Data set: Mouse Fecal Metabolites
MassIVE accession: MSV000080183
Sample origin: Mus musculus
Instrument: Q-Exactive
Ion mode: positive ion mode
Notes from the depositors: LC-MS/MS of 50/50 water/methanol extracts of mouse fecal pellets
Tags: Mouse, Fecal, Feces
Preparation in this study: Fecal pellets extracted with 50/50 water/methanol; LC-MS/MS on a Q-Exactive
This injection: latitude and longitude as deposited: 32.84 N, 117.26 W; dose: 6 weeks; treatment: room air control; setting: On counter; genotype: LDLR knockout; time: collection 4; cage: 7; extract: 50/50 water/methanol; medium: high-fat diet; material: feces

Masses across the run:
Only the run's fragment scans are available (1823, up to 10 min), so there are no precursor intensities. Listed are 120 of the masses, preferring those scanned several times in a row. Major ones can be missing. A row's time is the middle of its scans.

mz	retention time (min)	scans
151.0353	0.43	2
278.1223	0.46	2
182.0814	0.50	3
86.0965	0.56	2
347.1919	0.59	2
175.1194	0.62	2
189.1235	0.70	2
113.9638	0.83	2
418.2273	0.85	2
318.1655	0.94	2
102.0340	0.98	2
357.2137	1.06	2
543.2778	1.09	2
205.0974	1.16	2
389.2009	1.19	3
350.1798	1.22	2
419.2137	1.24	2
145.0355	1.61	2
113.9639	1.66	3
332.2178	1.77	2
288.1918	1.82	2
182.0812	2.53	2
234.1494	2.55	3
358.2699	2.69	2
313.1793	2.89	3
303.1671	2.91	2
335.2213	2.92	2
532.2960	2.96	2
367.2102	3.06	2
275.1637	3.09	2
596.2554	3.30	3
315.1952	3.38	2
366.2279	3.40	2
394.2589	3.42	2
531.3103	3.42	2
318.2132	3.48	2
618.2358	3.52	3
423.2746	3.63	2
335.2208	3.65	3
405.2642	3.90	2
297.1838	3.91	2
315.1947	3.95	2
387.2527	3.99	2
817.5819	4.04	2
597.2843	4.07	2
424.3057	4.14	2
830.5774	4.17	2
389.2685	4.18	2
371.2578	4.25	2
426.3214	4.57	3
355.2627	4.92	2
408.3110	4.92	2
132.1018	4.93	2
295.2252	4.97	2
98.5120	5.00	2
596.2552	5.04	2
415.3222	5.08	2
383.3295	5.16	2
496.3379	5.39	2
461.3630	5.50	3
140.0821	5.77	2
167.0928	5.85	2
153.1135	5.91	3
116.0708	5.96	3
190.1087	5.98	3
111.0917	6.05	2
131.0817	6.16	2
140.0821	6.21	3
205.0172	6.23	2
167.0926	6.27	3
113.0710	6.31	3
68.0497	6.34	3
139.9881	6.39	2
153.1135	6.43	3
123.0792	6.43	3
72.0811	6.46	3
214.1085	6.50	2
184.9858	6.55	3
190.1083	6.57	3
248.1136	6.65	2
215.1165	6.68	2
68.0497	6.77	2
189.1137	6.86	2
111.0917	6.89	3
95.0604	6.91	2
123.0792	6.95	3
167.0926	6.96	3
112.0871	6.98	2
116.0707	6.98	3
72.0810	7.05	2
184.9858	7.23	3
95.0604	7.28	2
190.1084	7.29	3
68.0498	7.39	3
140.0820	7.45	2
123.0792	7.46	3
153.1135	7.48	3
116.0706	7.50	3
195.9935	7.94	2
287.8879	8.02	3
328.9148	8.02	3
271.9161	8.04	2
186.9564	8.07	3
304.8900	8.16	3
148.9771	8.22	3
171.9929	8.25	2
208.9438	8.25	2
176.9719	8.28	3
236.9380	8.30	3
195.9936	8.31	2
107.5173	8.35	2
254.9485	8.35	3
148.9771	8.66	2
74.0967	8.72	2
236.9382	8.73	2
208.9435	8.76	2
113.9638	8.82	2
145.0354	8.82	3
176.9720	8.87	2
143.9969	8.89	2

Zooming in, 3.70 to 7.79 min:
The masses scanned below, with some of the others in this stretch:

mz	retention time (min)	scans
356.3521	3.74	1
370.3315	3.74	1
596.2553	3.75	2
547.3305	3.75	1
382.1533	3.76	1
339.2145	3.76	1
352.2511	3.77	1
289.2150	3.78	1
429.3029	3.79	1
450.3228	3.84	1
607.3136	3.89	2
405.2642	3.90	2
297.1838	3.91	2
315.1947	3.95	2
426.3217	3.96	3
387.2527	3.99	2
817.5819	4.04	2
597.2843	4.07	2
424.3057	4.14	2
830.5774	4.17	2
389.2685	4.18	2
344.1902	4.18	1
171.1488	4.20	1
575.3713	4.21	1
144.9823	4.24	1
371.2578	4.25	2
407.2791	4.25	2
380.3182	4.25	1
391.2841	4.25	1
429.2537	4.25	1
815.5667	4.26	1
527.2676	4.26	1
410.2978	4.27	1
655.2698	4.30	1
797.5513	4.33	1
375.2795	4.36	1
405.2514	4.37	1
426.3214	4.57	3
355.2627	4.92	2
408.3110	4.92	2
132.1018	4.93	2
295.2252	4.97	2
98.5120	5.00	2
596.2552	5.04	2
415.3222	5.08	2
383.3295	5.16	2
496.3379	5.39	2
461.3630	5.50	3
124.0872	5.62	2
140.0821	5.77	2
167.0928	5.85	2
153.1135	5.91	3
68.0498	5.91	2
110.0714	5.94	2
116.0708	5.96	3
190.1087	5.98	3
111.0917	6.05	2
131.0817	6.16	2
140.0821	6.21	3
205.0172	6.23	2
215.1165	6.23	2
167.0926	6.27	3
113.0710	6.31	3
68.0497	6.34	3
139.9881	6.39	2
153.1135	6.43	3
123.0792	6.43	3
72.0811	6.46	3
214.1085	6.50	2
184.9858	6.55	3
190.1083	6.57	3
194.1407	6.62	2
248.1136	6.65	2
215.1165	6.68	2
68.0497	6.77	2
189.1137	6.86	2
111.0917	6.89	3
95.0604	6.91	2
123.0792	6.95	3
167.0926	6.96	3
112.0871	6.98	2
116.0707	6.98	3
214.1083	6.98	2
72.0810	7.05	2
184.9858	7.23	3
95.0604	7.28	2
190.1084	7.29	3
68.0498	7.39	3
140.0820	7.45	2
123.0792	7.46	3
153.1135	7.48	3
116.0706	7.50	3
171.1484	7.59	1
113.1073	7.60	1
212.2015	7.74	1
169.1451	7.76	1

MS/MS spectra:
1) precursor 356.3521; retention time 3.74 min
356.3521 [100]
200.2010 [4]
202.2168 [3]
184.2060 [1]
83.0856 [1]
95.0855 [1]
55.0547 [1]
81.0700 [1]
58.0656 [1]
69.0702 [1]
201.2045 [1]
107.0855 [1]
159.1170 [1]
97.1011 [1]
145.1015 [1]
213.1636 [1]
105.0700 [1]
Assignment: Ion formula probably C22H46NO2+.
Assigned peaks: 356.3521 = C22H46NO2+ precursor; 202.2168 = C12H28NO+; 200.2010 = C12H26NO+; 184.2060 = C12H26N+; 107.0855 = C8H11+; 105.0700 = C8H9+; 97.1011 = C7H13+; 95.0855 = C7H11+; 83.0856 = C6H11+; 81.0700 = C6H9+; 69.0702 = C5H9+; 58.0656 = C3H8N+; 55.0547 = C4H7+

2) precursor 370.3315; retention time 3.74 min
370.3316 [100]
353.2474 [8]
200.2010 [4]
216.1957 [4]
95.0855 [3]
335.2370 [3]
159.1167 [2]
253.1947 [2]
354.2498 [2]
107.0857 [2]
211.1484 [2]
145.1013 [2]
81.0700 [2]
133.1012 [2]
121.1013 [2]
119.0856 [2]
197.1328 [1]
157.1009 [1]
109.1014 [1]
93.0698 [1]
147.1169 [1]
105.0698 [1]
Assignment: Small ions: 159.1167 C12H15+, 157.1009 C12H13+, 147.1169 C11H15+, 145.1013 C11H13+, 133.1012 C10H13+, 121.1013 C9H13+, 119.0856 C9H11+, 109.1014 C8H13+, 107.0857 C8H11+, 105.0698 C8H9+, 95.0855 C7H11+, 93.0698 C7H9+, 81.0700 C6H9+.

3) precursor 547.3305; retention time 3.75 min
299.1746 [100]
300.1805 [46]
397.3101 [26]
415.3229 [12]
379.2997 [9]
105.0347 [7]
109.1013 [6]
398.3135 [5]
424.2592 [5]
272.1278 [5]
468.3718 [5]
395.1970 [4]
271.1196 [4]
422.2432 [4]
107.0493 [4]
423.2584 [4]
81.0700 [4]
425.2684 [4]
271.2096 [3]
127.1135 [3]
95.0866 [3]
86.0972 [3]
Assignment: C32H43N4O4+; most likely C32H42N4O4 as [M+H]+. No structure assigned. A better scan would help confirm this.
Assigned peaks: 424.2592 = C25H34N3O3+; 422.2432 = C25H32N3O3+; 395.1970 = C23H27N2O4+; 379.2997 = C27H39O+; 299.1746 = C18H23N2O2+; 272.1278 = C16H18NO3+; 271.1196 = C14H15N4O2+; 109.1013 = C8H13+; 107.0493 = C7H7O+; 105.0347 = C7H5O+; 81.0700 = C6H9+

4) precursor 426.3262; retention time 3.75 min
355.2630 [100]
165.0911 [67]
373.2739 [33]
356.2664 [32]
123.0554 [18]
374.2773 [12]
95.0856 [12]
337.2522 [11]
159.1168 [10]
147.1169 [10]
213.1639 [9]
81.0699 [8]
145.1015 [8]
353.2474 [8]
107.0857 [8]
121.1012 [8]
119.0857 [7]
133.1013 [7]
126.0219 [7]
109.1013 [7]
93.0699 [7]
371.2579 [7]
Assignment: Small ions: 159.1168 C12H15+, 147.1169 C11H15+, 145.1015 C11H13+, 133.1013 C10H13+, 121.1012 C9H13+, 119.0857 C9H11+, 109.1013 C8H13+, 107.0857 C8H11+, 95.0856 C7H11+, 93.0699 C7H9+, 81.0699 C6H9+.

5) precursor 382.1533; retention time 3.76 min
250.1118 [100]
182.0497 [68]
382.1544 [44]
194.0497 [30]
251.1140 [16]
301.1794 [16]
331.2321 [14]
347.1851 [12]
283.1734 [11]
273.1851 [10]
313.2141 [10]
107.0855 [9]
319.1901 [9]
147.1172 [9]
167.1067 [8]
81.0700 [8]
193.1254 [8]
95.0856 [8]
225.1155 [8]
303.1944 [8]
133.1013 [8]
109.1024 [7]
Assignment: C16H24N5O4S+; most likely C16H23N5O4S as [M+H]+. No structure assigned. Class: Purine nucleosides.
Assigned peaks: 382.1544 = C16H24N5O4S+ precursor; 250.1118 = C11H16N5S+; 182.0497 = C6H8N5S+; 167.1067 = C10H15O2+; 147.1172 = C11H15+; 133.1013 = C10H13+; 109.1024 = C8H13+; 107.0855 = C8H11+; 95.0856 = C7H11+; 81.0700 = C6H9+
Candidates for C16H23N5O4S [M+H]+, with the chance of each: CSc1nc(NCC=C(C)C)c2ncn(C3OC(CO)C(O)C3O)c2n1, p=44%; C=C(C)CCNc1nc(SC)nc2c1ncn2C1OC(CO)C(O)C1O, p=7%; CSc1nc2c(NCC=C(C)C)ncnc2n1C1OC(CO)C(O)C1O, p=6%; none of these, p=43%

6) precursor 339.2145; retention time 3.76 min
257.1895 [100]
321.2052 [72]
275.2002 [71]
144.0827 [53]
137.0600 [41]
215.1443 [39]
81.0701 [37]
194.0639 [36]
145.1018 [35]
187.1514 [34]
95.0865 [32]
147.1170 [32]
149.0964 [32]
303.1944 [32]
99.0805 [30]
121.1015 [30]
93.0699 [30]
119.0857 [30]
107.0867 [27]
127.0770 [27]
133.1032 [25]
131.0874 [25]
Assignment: Mass differences fit H2O to 321.2052, 2 H2O to 303.1944, CH2O2 + H2O to 275.2002. Small ions: 147.1170 C11H15+, 145.1018 C11H13+, 121.1015 C9H13+, 119.0857 C9H11+, 107.0867 C8H11+, 95.0865 C7H11+, 93.0699 C7H9+, 81.0701 C6H9+.

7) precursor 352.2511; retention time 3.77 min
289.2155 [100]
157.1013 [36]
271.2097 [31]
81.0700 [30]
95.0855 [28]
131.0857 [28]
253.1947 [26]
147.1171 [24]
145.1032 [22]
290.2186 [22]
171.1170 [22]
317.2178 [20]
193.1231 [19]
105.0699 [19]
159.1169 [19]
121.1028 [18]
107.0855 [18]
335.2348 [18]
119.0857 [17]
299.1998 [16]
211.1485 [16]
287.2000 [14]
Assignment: Small ions: 159.1169 C12H15+, 147.1171 C11H15+, 131.0857 C10H11+, 119.0857 C9H11+, 107.0855 C8H11+, 105.0699 C8H9+, 95.0855 C7H11+, 81.0700 C6H9+.

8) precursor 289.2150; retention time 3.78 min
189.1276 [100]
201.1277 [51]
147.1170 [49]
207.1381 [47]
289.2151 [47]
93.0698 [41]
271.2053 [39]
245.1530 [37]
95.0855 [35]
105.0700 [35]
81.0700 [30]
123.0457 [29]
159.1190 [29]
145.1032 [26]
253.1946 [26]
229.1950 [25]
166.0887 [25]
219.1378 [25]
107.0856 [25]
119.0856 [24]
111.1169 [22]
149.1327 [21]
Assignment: Ion formula C19H29O2+; adduct and structure open. A better scan would help confirm this.
Assigned peaks: 289.2151 = C19H29O2+ precursor; 271.2053 = C19H27O+ (loss of H2O); 253.1946 = C19H25+ (loss of 2 H2O); 245.1530 = C16H21O2+ (loss of C3H8); 229.1950 = C17H25+ (loss of C2H4O2); 219.1378 = C14H19O2+ (loss of C5H10); 207.1381 = C13H19O2+ (loss of C6H10); 201.1277 = C14H17O+ (loss of C5H12O); 189.1276 = C13H17O+; 149.1327 = C11H17+; 147.1170 = C11H15+; 119.0856 = C9H11+; 111.1169 = C8H15+; 107.0856 = C8H11+; 105.0700 = C8H9+; 95.0855 = C7H11+; 93.0698 = C7H9+; 81.0700 = C6H9+

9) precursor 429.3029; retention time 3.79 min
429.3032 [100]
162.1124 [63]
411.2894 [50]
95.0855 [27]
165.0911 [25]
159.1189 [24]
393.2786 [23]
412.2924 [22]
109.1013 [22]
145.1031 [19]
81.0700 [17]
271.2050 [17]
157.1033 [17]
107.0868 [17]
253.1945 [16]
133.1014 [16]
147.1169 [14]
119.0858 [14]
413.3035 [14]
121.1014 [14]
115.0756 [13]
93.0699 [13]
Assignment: Ion formula C27H41O4+; adduct and structure open.
Assigned peaks: 429.3032 = C27H41O4+ precursor; 411.2894 = C27H39O3+ (loss of H2O); 393.2786 = C27H37O2+ (loss of 2 H2O); 271.2050 = C19H27O+; 253.1945 = C19H25+; 165.0911 = C10H13O2+; 147.1169 = C11H15+; 133.1014 = C10H13+; 121.1014 = C9H13+; 119.0858 = C9H11+; 115.0756 = C6H11O2+; 109.1013 = C8H13+; 107.0868 = C8H11+; 95.0855 = C7H11+; 93.0699 = C7H9+; 81.0700 = C6H9+

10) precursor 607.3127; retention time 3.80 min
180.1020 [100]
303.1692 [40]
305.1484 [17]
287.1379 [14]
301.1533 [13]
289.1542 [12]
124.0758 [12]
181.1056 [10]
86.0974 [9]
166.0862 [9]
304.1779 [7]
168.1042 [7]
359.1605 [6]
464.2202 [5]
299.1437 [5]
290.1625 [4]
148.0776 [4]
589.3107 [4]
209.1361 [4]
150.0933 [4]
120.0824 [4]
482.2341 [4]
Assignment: Ion formula probably C33H43N4O7+. Class: Tetrapyrroles and derivatives.
Assigned peaks: 359.1605 = C19H23N2O5+; 305.1484 = C16H21N2O4+; 303.1692 = C17H23N2O3+; 301.1533 = C17H21N2O3+; 299.1437 = C22H19O+; 289.1542 = C16H21N2O3+; 287.1379 = C16H19N2O3+; 180.1020 = C10H14NO2+; 166.0862 = C9H12NO2+; 124.0758 = C7H10NO+; 86.0974 = C5H12N+

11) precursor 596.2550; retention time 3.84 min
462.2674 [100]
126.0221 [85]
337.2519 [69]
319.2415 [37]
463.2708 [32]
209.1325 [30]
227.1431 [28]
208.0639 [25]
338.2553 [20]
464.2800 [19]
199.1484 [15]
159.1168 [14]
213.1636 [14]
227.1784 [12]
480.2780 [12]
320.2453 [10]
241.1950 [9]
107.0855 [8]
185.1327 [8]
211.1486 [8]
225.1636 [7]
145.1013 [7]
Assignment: [M+H]+ of C26H45NO10S2; a weak lead is 3-Sulfocholyltaurine, CC(CCC(=O)NCCS(=O)(=O)O)C1CCC2C3C(O)CC4CC(OS(=O)(=O)O)CCC4(C)C3CC(O)C12C or something close to it. Class: Steroids and steroid derivatives.
Assigned peaks: 462.2674 = C22H40NO9+; 337.2519 = C24H33O+; 319.2415 = C24H31+; 241.1950 = C18H25+; 227.1784 = C17H23+; 227.1431 = C16H19O+; 225.1636 = C17H21+; 213.1636 = C16H21+; 211.1486 = C16H19+; 209.1325 = C16H17+; 208.0639 = C7H14NO4S+; 199.1484 = C15H19+; 185.1327 = C14H17+; 159.1168 = C12H15+; 145.1013 = C11H13+; 126.0221 = C2H8NO3S+; 107.0855 = C8H11+
Candidates for C26H45NO10S2 [M+H]+, with the chance of each: 3-Sulfocholyltaurine, CC(CCC(=O)NCCS(=O)(=O)O)C1CCC2C3C(O)CC4CC(OS(=O)(=O)O)CCC4(C)C3CC(O)C12C, p=40%; CC(CCC(=O)NCCS(=O)(=O)O)C1CCC2C3C(OS(=O)(=O)O)CC4CC(O)CCC4(C)C3CC(O)C12C, p=13%; CC(CCC(=O)NCCS(=O)(=O)O)C1CCC2C3C(OS(=O)(=O)O)C(O)C4CC(O)CCC4(C)C3CCC12C, p=6%; none of these, p=41%

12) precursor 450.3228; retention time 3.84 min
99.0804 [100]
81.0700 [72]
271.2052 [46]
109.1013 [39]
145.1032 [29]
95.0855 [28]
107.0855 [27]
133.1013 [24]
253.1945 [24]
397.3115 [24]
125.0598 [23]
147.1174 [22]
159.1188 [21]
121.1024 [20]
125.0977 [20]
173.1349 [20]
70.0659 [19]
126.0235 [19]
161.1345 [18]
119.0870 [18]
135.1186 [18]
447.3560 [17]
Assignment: C26H44NO5+; most likely C26H40O5 as [M+NH4]+. No structure assigned.
Assigned peaks: 271.2052 = C19H27O+; 147.1174 = C11H15+; 133.1013 = C10H13+; 125.0598 = C7H9O2+; 121.1024 = C9H13+; 109.1013 = C8H13+; 107.0855 = C8H11+; 99.0804 = C6H11O+; 95.0855 = C7H11+; 81.0700 = C6H9+

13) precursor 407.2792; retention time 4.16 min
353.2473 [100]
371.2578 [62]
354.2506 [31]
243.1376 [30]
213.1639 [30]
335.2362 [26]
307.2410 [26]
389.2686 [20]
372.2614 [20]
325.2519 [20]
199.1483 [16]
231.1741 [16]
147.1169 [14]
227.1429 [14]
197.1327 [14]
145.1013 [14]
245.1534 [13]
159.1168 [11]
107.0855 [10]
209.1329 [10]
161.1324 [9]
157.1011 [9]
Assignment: C24H38O5, seen as [M+H]+. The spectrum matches 3-alpha-7-beta-12-keto, C(=O)(O)CCC(C)C1CCC2C3C(O)CC4CC(O)CCC4(C)C3CC(=O)C12C (MSI level 2).
Assigned peaks: 389.2686 = C24H37O4+ (loss of H2O); 371.2578 = C24H35O3+ (loss of 2 H2O); 353.2473 = C24H33O2+ (loss of 3 H2O); 335.2362 = C24H31O+; 325.2519 = C23H33O+; 307.2410 = C23H31+; 245.1534 = C16H21O2+; 231.1741 = C16H23O+; 213.1639 = C16H21+; 209.1329 = C16H17+; 199.1483 = C15H19+; 197.1327 = C15H17+; 161.1324 = C12H17+; 159.1168 = C12H15+; 157.1011 = C12H13+; 147.1169 = C11H15+; 145.1013 = C11H13+; 107.0855 = C8H11+

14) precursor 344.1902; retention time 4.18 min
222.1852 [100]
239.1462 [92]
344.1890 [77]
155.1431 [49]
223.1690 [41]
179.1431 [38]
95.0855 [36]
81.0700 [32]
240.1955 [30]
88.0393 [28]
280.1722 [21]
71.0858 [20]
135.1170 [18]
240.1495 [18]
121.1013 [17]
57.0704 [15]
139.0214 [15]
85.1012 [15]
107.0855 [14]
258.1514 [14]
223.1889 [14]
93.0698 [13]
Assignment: C17H30NO4S+; most likely C17H29NO4S as [M+H]+. No structure assigned. Class: Carboxylic acids and derivatives.
Assigned peaks: 344.1890 = C17H30NO4S+ precursor; 280.1722 = C16H26NOS+ (loss of CH2O2 + H2O); 258.1514 = C13H24NO2S+ (loss of C4H6O2); 240.1955 = C14H26NO2+; 239.1462 = C14H23OS+; 223.1690 = C14H23O2+; 222.1852 = C14H24NO+; 179.1431 = C12H19O+; 155.1431 = C10H19O+; 139.0214 = C7H7OS+; 135.1170 = C10H15+; 121.1013 = C9H13+; 107.0855 = C8H11+; 95.0855 = C7H11+; 93.0698 = C7H9+; 88.0393 = C3H6NO2+; 85.1012 = C6H13+; 81.0700 = C6H9+; 71.0858 = C5H11+; 57.0704 = C4H9+

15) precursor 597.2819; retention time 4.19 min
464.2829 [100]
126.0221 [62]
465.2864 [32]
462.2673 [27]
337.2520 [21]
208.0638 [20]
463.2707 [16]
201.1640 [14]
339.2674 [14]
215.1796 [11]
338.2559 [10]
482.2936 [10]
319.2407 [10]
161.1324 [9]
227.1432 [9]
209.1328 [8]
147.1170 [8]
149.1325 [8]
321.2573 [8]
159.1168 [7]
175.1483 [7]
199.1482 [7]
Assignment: Small ions: 161.1324 C12H17+, 159.1168 C12H15+, 149.1325 C11H17+, 147.1170 C11H15+.

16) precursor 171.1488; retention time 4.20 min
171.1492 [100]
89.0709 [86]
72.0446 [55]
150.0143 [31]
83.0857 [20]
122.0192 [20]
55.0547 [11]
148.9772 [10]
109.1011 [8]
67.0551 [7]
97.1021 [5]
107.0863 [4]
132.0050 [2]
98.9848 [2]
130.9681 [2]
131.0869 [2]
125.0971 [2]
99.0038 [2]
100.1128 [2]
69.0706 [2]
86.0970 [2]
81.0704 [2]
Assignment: [M+H]+ of C9H18N2O; best candidate, uncertain: 3-Cyclohexyl-1,1-dimethylurea, CN(C)C(=O)NC1CCCCC1.
Assigned peaks: 171.1492 = C9H19N2O+ precursor; 109.1011 = C8H13+ (loss of CH6N2O); 107.0863 = C8H11+; 97.1021 = C7H13+ (loss of C2H6N2O); 89.0709 = C3H9N2O+ (loss of C6H10); 83.0857 = C6H11+ (loss of C3H8N2O); 72.0446 = C3H6NO+ (loss of C6H13N); 67.0551 = C5H7+; 55.0547 = C4H7+
Candidates for C9H18N2O [M+H]+, with the chance of each: 3-Cyclohexyl-1,1-dimethylurea, CN(C)C(=O)NC1CCCCC1, p=62%; none of these, p=38%

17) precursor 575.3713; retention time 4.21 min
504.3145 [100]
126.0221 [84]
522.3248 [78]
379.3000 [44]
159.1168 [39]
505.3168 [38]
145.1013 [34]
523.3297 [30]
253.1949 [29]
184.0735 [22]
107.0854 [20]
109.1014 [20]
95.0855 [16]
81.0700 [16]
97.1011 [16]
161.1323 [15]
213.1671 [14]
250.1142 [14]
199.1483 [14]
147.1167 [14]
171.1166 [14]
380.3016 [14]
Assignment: [M+NH4]+ of C29H51NO7S; a weak lead is CC(CCCC(C)C1CCC2C3C(O)CC4CC(O)CCC4(C)C3CC(O)C12C)C(=O)NCCS(=O)(=O)O or something close to it.
Assigned peaks: 522.3248 = C29H48NO5S+ (loss of 2 H2O + NH3); 504.3145 = C29H46NO4S+; 253.1949 = C19H25+; 250.1142 = C13H18N2OS+•; 213.1671 = C13H25S+; 199.1483 = C15H19+; 171.1166 = C13H15+; 161.1323 = C12H17+; 159.1168 = C12H15+; 147.1167 = C11H15+; 145.1013 = C11H13+; 126.0221 = C2H8NO3S+; 109.1014 = C8H13+; 107.0854 = C8H11+; 97.1011 = C7H13+; 95.0855 = C7H11+; 81.0700 = C6H9+
Candidates for C29H51NO7S [M+NH4]+, with the chance of each: CC(CCCC(C)C1CCC2C3C(O)CC4CC(O)CCC4(C)C3CC(O)C12C)C(=O)NCCS(=O)(=O)O, p=27%; CC(CCCC(C)C1CCC2C3C(O)CC4CC(O)CC(O)C4(C)C3CCC12C)C(=O)NCCS(=O)(=O)O, p=3%; none of these, p=70%

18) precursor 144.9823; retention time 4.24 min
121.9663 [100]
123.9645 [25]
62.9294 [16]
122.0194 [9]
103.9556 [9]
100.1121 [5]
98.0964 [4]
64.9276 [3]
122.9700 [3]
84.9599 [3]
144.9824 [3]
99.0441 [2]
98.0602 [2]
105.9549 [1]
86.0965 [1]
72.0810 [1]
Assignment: Likely inorganic or metal-containing ion.

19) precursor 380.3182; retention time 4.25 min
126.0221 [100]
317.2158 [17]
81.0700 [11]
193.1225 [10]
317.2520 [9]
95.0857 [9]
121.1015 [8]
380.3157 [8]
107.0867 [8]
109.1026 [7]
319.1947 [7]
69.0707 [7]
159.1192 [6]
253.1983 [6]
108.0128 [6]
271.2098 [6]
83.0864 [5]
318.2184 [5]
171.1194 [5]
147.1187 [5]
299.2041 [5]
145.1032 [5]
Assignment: Small ions: 121.1015 C9H13+, 107.0867 C8H11+, 95.0857 C7H11+, 83.0864 C6H11+, 81.0700 C6H9+, 69.0707 C5H9+.

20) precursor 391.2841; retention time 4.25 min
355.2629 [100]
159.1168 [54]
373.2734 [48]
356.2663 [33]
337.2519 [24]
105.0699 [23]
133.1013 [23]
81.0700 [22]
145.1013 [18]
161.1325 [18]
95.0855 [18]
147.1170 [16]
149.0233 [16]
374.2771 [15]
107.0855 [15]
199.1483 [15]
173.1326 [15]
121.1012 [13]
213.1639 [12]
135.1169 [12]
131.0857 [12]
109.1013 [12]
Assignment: Likely cholic acid, CC(CCC(=O)O)C1CCC2C3C(O)CC4CC(O)CCC4(C)C3CC(O)C12C or a close isomer (C24H40O5, [M+H-H2O]+). Class: Steroids and steroid derivatives.
Assigned peaks: 373.2734 = C24H37O3+ (loss of H2O); 355.2629 = C24H35O2+ (loss of 2 H2O); 337.2519 = C24H33O+ (loss of 3 H2O); 213.1639 = C16H21+; 199.1483 = C15H19+; 173.1326 = C13H17+; 161.1325 = C12H17+; 159.1168 = C12H15+; 149.0233 = C8H5O3+; 147.1170 = C11H15+; 145.1013 = C11H13+; 135.1169 = C10H15+; 133.1013 = C10H13+; 131.0857 = C10H11+; 121.1012 = C9H13+; 109.1013 = C8H13+; 107.0855 = C8H11+; 105.0699 = C8H9+; 95.0855 = C7H11+; 81.0700 = C6H9+
Candidates, with the chance of each: cholic acid, CC(CCC(=O)O)C1CCC2C3C(O)CC4CC(O)CCC4(C)C3CC(O)C12C as [M+H-H2O]+, p=35%; CC(CCC(=O)O)C1CCC2C3CCC4CC(O)CCC4(C)C34OC4CC12C as [M+H]+, p=4%; 3beta-Hydroxy-11-oxo-5beta-cholan-24-oic Acid, CC(CCC(=O)O)C1CCC2C3CCC4CC(O)CCC4(C)C3C(=O)CC12C as [M+H]+, p=4%; CC(CCC(=O)O)C1CCC2C3C(O)CC4CC(O)CCC4(C)C3C(O)CC12C as [M+H-H2O]+, p=4%; 3alpha,12alpha,15alpha-Trihydroxy-5beta-cholan-24-oic Acid, CC(CCC(=O)O)C1CC(O)C2C3CCC4CC(O)CCC4(C)C3CC(O)C12C as [M+H-H2O]+, p=4%; none of these, p=49%

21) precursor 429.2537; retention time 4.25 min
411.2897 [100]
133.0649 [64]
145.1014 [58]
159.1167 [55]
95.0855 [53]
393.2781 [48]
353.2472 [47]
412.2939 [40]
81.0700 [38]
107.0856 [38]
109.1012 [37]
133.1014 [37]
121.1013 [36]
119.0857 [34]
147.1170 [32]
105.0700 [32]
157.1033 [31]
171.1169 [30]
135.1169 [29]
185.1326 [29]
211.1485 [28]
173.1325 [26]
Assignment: Mass differences fit HCl to 393.2781. Small ions: 173.1325 C13H17+, 171.1169 C13H15+, 159.1167 C12H15+, 147.1170 C11H15+, 145.1014 C11H13+, 135.1169 C10H15+, 133.1014 C10H13+, 121.1013 C9H13+, 119.0857 C9H11+, 109.1012 C8H13+, 107.0856 C8H11+, 105.0700 C8H9+, 95.0855 C7H11+, 81.0700 C6H9+.

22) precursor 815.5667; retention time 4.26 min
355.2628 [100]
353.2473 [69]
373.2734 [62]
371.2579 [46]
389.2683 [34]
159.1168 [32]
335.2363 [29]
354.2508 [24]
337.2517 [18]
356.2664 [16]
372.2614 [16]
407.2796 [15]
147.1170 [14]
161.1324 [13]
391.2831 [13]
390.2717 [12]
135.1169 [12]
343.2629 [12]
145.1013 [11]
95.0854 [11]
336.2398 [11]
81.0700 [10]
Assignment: Small ions: 161.1324 C12H17+, 159.1168 C12H15+, 147.1170 C11H15+, 145.1013 C11H13+, 135.1169 C10H15+, 95.0854 C7H11+, 81.0700 C6H9+.

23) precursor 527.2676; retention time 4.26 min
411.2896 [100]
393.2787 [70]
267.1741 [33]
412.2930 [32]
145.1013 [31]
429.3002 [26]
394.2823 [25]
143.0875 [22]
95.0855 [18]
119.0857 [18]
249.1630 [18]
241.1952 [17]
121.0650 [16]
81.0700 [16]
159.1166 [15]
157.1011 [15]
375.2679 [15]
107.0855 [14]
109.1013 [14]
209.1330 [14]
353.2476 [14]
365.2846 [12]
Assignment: C27H43O8S+; most likely C27H42O8S as [M+H]+. No structure assigned.
Assigned peaks: 429.3002 = C27H41O4+ (loss of H2O4S); 365.2846 = C26H37O+; 353.2476 = C24H33O2+; 267.1741 = C19H23O+; 249.1630 = C19H21+; 241.1952 = C18H25+; 209.1330 = C16H17+; 159.1166 = C12H15+; 157.1011 = C12H13+; 145.1013 = C11H13+; 121.0650 = C8H9O+; 119.0857 = C9H11+; 109.1013 = C8H13+; 107.0855 = C8H11+; 95.0855 = C7H11+; 81.0700 = C6H9+

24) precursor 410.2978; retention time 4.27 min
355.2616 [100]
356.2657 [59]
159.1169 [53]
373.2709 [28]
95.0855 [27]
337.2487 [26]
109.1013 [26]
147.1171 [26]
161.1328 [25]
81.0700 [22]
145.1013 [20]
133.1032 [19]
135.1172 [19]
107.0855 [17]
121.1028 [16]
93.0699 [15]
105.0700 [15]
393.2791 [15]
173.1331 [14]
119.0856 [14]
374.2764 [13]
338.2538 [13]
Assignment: Likely Muricholic acid, CC(CCC(=O)O)C1CCC2C3C(O)C(O)C4CC(O)CCC4(C)C3CCC12C or a close isomer (C24H40O5, [M+H]+). What was isolated is the M+1 isotope of that ion.

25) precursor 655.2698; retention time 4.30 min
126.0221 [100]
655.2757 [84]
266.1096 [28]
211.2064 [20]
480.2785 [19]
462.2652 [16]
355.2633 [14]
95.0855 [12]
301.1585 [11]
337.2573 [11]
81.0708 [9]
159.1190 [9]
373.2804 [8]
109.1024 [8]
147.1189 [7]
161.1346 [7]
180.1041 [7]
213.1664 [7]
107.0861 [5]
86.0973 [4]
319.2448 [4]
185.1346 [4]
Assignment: Small ions: 109.1024 C8H13+, 107.0861 C8H11+, 95.0855 C7H11+, 81.0708 C6H9+.

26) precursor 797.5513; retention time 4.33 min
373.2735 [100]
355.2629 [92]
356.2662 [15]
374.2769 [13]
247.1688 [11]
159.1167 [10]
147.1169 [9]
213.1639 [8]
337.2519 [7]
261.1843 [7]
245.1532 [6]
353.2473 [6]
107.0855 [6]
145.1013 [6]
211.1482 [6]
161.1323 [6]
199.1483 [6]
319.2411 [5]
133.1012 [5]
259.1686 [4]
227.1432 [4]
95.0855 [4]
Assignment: Small ions: 161.1323 C12H17+, 159.1167 C12H15+, 147.1169 C11H15+, 145.1013 C11H13+, 107.0855 C8H11+.

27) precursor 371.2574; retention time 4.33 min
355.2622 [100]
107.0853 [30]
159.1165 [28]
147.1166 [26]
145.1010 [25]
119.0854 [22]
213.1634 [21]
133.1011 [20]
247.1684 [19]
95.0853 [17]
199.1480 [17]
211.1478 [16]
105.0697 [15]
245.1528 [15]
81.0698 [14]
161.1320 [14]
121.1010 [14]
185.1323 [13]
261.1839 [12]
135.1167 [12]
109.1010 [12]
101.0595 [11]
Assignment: Comes out with scan 13, and together they fit one molecule, C24H38O5, as [M+H]+ there and [M+H-2H2O]+ here. The ion is then C24H35O3+.
Assigned peaks: 261.1839 = C17H25O2+; 247.1684 = C16H23O2+; 245.1528 = C16H21O2+; 213.1634 = C16H21+; 211.1478 = C16H19+; 199.1480 = C15H19+; 185.1323 = C14H17+; 161.1320 = C12H17+; 159.1165 = C12H15+; 147.1166 = C11H15+; 145.1010 = C11H13+; 135.1167 = C10H15+; 133.1011 = C10H13+; 121.1010 = C9H13+; 119.0854 = C9H11+; 109.1010 = C8H13+; 107.0853 = C8H11+; 105.0697 = C8H9+; 101.0595 = C5H9O2+; 95.0853 = C7H11+; 81.0698 = C6H9+

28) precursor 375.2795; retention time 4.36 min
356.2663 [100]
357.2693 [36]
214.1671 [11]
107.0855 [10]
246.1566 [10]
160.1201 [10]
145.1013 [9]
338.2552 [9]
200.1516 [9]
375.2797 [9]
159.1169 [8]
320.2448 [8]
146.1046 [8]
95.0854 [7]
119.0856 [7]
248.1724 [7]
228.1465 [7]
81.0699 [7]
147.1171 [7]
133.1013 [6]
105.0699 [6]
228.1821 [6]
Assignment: Small ions: 159.1169 C12H15+, 147.1171 C11H15+, 145.1013 C11H13+, 133.1013 C10H13+, 119.0856 C9H11+, 107.0855 C8H11+, 105.0699 C8H9+, 95.0854 C7H11+, 81.0699 C6H9+.

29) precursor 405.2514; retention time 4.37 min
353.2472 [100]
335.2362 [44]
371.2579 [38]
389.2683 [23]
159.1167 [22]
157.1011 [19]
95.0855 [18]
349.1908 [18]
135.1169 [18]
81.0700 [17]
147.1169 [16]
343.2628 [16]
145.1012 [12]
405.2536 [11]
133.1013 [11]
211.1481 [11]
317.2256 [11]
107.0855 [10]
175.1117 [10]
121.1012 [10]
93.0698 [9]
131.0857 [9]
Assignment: Mass differences fit C4H8 to 349.1908. Small ions: 159.1167 C12H15+, 157.1011 C12H13+, 147.1169 C11H15+, 145.1012 C11H13+, 135.1169 C10H15+, 133.1013 C10H13+, 131.0857 C10H11+, 121.1012 C9H13+, 107.0855 C8H11+, 95.0855 C7H11+, 93.0698 C7H9+, 81.0700 C6H9+.

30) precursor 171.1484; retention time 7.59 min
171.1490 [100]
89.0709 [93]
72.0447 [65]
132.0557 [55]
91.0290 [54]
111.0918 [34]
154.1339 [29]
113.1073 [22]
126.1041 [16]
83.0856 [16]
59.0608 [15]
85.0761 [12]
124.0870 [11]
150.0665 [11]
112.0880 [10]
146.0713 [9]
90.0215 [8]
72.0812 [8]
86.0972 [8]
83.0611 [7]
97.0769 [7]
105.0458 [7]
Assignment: C9H19N2O+; most likely C9H18N2O as [M+H]+. No structure assigned.
Assigned peaks: 171.1490 = C9H19N2O+ precursor; 113.1073 = C6H13N2+ (loss of C3H6O); 111.0918 = C6H11N2+ (loss of C3H8O); 97.0769 = C5H9N2+ (loss of C4H10O); 89.0709 = C3H9N2O+ (loss of C6H10); 86.0972 = C5H12N+ (loss of C4H7NO); 85.0761 = C4H9N2+ (loss of C5H10O); 83.0856 = C6H11+ (loss of C3H8N2O); 83.0611 = C4H7N2+ (loss of C5H12O); 72.0812 = C4H10N+ (loss of C5H9NO); 72.0447 = C3H6NO+ (loss of C6H13N); 59.0608 = C2H7N2+
Candidates for C9H18N2O [M+H]+, with the chance of each: 3-Cyclohexyl-1,1-dimethylurea, CN(C)C(=O)NC1CCCCC1, p=15%; none of these, p=85%

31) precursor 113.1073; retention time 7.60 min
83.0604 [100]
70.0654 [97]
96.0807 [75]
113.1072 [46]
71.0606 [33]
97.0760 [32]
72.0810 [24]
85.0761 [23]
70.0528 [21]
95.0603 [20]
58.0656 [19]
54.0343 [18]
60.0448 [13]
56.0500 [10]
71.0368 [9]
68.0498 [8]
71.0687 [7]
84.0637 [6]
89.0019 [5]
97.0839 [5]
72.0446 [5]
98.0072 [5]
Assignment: Ion formula C6H13N2+; adduct and structure open.
Assigned peaks: 113.1072 = C6H13N2+ precursor; 97.0760 = C5H9N2+ (loss of CH4); 96.0807 = C6H10N+ (loss of NH3); 85.0761 = C4H9N2+ (loss of C2H4); 83.0604 = C4H7N2+ (loss of C2H6); 72.0810 = C4H10N+ (loss of C2H3N); 71.0606 = C3H7N2+ (loss of C3H6); 70.0654 = C4H8N+ (loss of C2H5N); 68.0498 = C4H6N+ (loss of C2H7N); 58.0656 = C3H8N+ (loss of C3H5N); 56.0500 = C3H6N+ (loss of C3H7N); 54.0343 = C3H4N+ (loss of C3H9N)

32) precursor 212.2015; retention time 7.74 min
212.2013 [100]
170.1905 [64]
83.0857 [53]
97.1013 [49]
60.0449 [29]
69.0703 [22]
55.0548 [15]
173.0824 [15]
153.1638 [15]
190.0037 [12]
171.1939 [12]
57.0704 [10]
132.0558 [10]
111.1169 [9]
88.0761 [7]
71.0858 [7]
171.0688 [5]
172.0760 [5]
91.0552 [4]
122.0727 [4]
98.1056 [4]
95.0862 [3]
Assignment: Ion formula C13H26NO+; adduct and structure open.
Assigned peaks: 212.2013 = C13H26NO+ precursor; 170.1905 = C11H24N+ (loss of C2H2O); 153.1638 = C11H21+ (loss of C2H5NO); 111.1169 = C8H15+; 97.1013 = C7H13+; 95.0862 = C7H11+; 91.0552 = C7H7+; 88.0761 = C4H10NO+; 83.0857 = C6H11+; 71.0858 = C5H11+; 69.0703 = C5H9+; 60.0449 = C2H6NO+; 57.0704 = C4H9+; 55.0548 = C4H7+

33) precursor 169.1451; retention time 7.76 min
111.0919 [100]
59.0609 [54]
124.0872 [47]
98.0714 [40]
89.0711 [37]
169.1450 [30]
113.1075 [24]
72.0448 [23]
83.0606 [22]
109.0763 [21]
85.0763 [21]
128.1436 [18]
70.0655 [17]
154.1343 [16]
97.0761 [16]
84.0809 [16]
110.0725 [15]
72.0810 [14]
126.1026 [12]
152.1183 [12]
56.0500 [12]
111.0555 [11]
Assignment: Ion formula C8H17N4+; adduct and structure open.
Assigned peaks: 169.1450 = C8H17N4+ precursor; 152.1183 = C8H14N3+ (loss of NH3); 126.1026 = C6H12N3+ (loss of C2H5N); 124.0872 = C6H10N3+ (loss of C2H7N); 113.1075 = C6H13N2+ (loss of C2H4N2); 111.0919 = C6H11N2+ (loss of C2H6N2); 110.0725 = C5H8N3+ (loss of C3H9N); 109.0763 = C6H9N2+ (loss of C2H8N2); 98.0714 = C4H8N3+ (loss of C4H9N); 97.0761 = C5H9N2+ (loss of C3H8N2); 85.0763 = C4H9N2+ (loss of C4H8N2); 84.0809 = C5H10N+ (loss of C3H7N3); 83.0606 = C4H7N2+ (loss of C4H10N2); 72.0810 = C4H10N+ (loss of C4H7N3); 70.0655 = C4H8N+ (loss of C4H9N3); 59.0609 = C2H7N2+; 56.0500 = C3H6N+

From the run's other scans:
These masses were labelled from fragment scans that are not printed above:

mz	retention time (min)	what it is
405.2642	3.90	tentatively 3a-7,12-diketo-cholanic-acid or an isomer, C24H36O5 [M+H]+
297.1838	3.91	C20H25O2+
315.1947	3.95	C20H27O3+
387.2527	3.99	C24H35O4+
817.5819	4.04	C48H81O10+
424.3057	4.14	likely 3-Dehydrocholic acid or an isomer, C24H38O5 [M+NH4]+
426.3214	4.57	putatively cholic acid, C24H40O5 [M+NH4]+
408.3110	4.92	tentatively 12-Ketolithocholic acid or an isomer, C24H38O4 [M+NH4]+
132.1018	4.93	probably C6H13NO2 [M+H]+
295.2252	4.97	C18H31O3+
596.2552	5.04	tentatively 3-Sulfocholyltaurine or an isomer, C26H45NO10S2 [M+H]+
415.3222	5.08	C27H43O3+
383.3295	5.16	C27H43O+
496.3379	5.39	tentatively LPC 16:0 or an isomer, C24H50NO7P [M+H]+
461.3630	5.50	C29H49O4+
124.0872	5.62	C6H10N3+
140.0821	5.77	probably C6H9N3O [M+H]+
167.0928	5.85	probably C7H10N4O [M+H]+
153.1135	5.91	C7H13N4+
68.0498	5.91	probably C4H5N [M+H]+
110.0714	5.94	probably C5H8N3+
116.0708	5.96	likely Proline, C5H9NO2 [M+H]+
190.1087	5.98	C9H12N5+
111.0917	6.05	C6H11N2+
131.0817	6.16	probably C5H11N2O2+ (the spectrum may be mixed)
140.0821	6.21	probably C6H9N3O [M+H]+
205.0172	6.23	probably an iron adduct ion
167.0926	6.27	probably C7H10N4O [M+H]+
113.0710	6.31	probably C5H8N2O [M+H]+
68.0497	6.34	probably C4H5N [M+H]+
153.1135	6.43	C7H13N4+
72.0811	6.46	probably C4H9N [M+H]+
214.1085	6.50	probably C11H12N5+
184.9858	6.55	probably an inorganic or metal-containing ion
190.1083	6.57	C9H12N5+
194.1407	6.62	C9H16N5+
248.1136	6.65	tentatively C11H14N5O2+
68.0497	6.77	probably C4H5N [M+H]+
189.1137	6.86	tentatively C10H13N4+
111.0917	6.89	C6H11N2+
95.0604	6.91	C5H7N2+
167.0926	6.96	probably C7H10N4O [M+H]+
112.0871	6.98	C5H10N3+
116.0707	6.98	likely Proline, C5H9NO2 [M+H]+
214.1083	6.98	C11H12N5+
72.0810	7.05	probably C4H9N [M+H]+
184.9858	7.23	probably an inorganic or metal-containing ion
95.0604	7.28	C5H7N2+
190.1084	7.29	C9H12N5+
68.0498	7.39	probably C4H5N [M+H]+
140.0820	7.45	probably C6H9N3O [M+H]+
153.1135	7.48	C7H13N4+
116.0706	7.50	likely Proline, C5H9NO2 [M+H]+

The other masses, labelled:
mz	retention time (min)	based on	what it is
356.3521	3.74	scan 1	tentatively C22H46NO2+
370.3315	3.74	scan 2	unknown
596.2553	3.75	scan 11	tentatively 3-Sulfocholyltaurine or an isomer, C26H45NO10S2 [M+H]+
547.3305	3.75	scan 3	probably C32H42N4O4 [M+H]+
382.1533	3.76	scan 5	probably C16H23N5O4S [M+H]+
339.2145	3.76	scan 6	unknown
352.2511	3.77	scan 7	unknown
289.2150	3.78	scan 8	probably C19H29O2+
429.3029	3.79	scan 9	C27H41O4+
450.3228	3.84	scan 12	probably C26H40O5 [M+NH4]+
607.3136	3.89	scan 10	tentatively C33H43N4O7+
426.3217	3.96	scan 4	unknown
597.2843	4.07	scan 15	unknown
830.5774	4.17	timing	probably [2M+NH4]+ of the molecule that gives 407.2791 (putatively 3-alpha-7-beta-12-keto)
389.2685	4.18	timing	probably [M+H-H2O]+ of the molecule that gives 407.2791 (putatively 3-alpha-7-beta-12-keto)
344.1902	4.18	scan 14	probably C17H29NO4S [M+H]+
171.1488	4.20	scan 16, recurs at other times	tentatively 3-Cyclohexyl-1,1-dimethylurea, C9H18N2O [M+H]+ (perhaps background, or a peak's tail)
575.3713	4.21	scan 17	tentatively CC(CCCC(C)C1CCC2C3C(O)CC4CC(O)CCC4(C)C3CC(O)C12C)C(=O)NCCS(=O)(=O)O or an isomer, C29H51NO7S [M+NH4]+
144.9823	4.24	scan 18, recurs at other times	probably an inorganic or metal-containing ion (perhaps background, or a peak's tail)
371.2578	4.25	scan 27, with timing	probably [M+H-2H2O]+ of the molecule that gives 407.2791 (putatively 3-alpha-7-beta-12-keto)
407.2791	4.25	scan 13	putatively 3-alpha-7-beta-12-keto, C24H38O5 [M+H]+
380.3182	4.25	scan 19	unknown
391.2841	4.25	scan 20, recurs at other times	likely cholic acid or an isomer, C24H40O5 [M+H-H2O]+ (perhaps background, or a peak's tail)
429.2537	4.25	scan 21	unknown
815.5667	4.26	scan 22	unknown
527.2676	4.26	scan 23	probably C27H42O8S [M+H]+
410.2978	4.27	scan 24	perhaps an isotope peak of C24H41O5+
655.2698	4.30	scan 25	unknown
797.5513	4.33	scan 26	unknown
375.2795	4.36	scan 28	unknown
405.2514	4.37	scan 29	unknown
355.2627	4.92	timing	probably [M+H-2H2O]+ of the molecule that gives 408.3110 (tentatively 12-Ketolithocholic acid or an isomer)
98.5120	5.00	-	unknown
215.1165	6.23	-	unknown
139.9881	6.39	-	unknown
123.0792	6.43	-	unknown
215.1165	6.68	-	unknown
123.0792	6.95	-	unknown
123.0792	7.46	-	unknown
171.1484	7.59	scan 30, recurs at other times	probably C9H18N2O [M+H]+ (perhaps background, or a peak's tail)
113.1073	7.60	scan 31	C6H13N2+
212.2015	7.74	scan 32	C13H26NO+
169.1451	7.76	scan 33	C8H17N4+

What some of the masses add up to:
- At 4.25 min, 4 masses probably come from one molecule, putatively 3-alpha-7-beta-12-keto (C24H38O5): 407.2791 [M+H]+, 389.2685 [M+H-H2O]+, 371.2578 [M+H-2H2O]+ and 830.5774 [2M+NH4]+.
- At 4.92 min, 2 masses probably come from one molecule, tentatively 12-Ketolithocholic acid or an isomer (C24H38O4): 408.3110 [M+NH4]+ and 355.2627 [M+H-2H2O]+.